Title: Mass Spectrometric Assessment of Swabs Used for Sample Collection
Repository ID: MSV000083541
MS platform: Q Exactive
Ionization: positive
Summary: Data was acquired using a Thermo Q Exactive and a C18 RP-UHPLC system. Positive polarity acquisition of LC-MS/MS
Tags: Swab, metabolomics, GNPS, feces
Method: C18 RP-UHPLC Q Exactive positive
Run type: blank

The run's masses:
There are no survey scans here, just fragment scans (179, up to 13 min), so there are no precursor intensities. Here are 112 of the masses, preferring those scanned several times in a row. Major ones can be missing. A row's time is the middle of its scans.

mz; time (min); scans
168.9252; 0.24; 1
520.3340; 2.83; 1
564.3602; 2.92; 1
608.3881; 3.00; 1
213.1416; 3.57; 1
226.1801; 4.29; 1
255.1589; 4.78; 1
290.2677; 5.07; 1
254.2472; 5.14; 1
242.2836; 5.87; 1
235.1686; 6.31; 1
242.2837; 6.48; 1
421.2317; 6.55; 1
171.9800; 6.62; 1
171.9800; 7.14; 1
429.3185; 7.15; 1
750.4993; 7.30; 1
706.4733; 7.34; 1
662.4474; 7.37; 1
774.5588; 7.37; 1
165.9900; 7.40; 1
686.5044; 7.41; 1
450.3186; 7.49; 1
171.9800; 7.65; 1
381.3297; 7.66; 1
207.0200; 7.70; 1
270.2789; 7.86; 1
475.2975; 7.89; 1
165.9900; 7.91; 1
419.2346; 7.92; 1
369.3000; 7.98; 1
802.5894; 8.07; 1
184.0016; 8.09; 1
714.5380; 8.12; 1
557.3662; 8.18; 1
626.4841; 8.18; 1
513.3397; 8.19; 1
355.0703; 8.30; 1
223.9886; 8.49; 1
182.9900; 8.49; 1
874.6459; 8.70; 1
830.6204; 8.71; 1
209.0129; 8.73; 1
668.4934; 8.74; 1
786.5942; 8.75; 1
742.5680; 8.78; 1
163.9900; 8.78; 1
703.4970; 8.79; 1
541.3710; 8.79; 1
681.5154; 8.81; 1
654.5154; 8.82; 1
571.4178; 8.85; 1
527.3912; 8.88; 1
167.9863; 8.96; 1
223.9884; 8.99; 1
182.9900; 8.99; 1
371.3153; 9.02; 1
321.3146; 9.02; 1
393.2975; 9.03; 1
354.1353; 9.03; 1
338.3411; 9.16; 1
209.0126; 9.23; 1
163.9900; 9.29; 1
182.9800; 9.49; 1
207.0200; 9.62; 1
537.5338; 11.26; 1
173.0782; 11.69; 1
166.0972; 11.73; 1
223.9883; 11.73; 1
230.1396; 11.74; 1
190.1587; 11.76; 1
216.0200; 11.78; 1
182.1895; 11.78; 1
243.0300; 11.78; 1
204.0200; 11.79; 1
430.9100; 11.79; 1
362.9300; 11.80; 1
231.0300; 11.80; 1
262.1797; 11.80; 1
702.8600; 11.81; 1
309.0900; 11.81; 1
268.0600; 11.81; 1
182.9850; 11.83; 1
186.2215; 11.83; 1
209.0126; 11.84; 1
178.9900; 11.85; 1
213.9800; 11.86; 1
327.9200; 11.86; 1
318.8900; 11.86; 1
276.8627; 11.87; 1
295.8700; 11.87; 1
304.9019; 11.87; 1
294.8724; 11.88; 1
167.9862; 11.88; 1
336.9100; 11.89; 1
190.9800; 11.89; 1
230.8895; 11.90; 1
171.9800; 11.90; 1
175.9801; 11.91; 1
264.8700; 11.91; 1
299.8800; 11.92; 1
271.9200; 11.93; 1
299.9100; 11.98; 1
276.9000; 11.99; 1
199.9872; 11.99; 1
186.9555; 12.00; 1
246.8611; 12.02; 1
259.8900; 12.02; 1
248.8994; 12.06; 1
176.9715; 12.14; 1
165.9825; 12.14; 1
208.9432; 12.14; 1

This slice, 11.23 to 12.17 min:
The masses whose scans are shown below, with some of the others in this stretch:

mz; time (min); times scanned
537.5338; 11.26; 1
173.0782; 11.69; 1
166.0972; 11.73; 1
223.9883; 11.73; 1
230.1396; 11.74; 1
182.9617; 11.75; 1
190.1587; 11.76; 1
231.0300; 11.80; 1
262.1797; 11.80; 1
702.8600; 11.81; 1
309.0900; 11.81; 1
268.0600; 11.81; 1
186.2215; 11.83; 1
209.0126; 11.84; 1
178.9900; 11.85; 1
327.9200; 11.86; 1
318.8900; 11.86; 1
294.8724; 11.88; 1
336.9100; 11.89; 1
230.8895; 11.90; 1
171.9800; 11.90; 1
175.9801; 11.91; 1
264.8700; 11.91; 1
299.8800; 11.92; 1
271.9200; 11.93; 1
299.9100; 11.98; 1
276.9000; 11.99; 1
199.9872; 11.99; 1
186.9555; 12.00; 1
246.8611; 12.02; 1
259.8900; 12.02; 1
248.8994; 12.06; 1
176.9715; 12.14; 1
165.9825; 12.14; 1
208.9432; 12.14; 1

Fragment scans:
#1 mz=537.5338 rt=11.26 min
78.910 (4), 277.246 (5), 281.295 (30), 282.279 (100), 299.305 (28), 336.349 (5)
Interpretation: Assigned ions: 299.305 C18H39N2O+, 282.279 C18H36NO+, 281.295 C18H37N2+. [M+H]+ of C34H68N2O2; probably N-[2-(hexadecanoylamino)ethyl]hexadecanamide, CCCCCCCCCCCCCCCC(=O)NCCNC(=O)CCCCCCCCCCCCCCC or a near isomer. Class: Fatty Acyls.

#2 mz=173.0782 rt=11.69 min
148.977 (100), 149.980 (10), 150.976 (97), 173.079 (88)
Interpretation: Reads as inorganic or metal-containing ion.

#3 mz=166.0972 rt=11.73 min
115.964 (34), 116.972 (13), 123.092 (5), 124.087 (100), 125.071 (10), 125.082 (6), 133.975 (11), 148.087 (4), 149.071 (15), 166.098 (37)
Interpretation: Mass differences fit NH3 to 149.071, C2H2O to 124.087. Ion C8H12N3O+, likely [M+H]+ of C8H11N3O; structure open. A better scan would help confirm this.

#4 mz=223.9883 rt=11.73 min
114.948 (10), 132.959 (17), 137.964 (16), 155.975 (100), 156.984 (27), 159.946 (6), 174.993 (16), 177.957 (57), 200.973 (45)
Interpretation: Reads as inorganic or metal-containing ion.

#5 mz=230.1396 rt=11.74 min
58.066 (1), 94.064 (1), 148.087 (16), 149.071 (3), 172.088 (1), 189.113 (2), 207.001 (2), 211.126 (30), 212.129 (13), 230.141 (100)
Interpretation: Composition C12H16N5+; not identified further. A better scan would help confirm this.

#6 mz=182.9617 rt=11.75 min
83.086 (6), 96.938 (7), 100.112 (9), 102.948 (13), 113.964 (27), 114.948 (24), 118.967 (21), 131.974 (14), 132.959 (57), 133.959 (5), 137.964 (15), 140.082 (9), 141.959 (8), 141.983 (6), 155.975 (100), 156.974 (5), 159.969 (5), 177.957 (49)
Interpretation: Reads as inorganic or metal-containing ion.

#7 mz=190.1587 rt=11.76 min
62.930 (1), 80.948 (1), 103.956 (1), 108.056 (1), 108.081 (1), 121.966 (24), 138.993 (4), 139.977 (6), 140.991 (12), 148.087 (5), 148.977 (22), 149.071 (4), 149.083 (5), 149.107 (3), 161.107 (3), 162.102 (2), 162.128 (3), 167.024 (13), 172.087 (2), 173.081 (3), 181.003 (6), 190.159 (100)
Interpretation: Mass differences fit C2H4 to 162.128. No confident formula. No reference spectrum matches.

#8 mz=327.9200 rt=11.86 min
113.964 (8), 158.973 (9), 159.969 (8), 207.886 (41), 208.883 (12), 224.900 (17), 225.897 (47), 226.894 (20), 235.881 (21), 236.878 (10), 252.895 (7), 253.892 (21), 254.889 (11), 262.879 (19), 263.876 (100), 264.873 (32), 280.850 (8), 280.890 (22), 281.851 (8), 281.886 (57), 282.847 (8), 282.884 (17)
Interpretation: Reads as inorganic or metal-containing ion.

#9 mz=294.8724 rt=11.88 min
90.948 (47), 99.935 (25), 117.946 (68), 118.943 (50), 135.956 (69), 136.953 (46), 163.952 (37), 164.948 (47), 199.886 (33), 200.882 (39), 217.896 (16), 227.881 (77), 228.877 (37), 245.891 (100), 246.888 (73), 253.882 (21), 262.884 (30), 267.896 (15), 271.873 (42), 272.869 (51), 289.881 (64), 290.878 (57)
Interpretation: Reads as inorganic or metal-containing ion.

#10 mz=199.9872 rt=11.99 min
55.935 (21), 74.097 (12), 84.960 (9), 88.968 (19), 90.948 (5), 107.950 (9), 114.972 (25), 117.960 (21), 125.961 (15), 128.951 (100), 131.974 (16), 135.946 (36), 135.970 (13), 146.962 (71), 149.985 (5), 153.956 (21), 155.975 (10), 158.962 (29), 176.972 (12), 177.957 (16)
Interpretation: Reads as inorganic or metal-containing ion.

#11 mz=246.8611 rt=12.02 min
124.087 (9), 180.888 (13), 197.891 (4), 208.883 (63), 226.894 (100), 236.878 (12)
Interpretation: Reads as inorganic or metal-containing ion.

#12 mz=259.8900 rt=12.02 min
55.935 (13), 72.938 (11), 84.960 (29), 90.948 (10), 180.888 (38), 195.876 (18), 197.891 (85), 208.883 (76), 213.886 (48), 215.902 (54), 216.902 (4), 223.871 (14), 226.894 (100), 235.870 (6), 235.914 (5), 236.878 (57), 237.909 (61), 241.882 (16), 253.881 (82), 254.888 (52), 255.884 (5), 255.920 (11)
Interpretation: Reads as inorganic or metal-containing ion.

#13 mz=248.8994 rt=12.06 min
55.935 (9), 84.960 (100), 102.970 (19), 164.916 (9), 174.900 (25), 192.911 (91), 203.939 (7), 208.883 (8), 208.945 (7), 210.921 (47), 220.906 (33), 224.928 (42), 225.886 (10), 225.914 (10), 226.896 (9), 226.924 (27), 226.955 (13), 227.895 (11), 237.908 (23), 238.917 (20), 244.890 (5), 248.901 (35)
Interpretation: Reads as inorganic or metal-containing ion.

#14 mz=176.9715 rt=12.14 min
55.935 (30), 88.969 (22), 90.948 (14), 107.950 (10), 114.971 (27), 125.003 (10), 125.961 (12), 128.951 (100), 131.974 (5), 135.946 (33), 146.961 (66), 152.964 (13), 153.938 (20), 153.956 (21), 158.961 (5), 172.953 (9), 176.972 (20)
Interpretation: Reads as inorganic or metal-containing ion.

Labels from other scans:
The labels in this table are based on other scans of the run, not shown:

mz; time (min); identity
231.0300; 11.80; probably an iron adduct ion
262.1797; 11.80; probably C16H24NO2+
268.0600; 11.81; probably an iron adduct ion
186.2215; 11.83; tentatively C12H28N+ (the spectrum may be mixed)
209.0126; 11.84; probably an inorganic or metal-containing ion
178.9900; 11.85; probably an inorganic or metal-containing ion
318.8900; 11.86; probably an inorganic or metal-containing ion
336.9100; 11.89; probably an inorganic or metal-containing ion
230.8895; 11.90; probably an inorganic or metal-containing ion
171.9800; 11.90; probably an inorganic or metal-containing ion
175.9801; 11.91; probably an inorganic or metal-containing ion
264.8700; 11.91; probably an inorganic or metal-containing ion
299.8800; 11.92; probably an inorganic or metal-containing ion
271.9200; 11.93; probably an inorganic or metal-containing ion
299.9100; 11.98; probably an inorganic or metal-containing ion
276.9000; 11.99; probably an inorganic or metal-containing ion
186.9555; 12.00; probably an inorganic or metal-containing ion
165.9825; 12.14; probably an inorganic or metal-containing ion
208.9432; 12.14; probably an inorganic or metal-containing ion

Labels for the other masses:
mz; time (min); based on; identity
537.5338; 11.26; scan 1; likely N-[2-(hexadecanoylamino)ethyl]hexadecanamide or an isomer, C34H68N2O2 [M+H]+, usually a lab contaminant
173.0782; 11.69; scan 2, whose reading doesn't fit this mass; unlabelled
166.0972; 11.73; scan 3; probably C8H11N3O [M+H]+
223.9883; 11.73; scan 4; probably an inorganic or metal-containing ion
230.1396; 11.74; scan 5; probably C12H16N5+
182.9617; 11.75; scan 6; probably an inorganic or metal-containing ion
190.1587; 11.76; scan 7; unlabelled
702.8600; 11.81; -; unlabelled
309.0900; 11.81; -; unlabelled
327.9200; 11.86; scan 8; probably an inorganic or metal-containing ion
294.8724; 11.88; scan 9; probably an inorganic or metal-containing ion
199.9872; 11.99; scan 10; probably an inorganic or metal-containing ion
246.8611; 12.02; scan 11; probably an inorganic or metal-containing ion
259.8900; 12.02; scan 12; probably an inorganic or metal-containing ion
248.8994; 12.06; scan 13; probably an inorganic or metal-containing ion
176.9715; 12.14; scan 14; probably an inorganic or metal-containing ion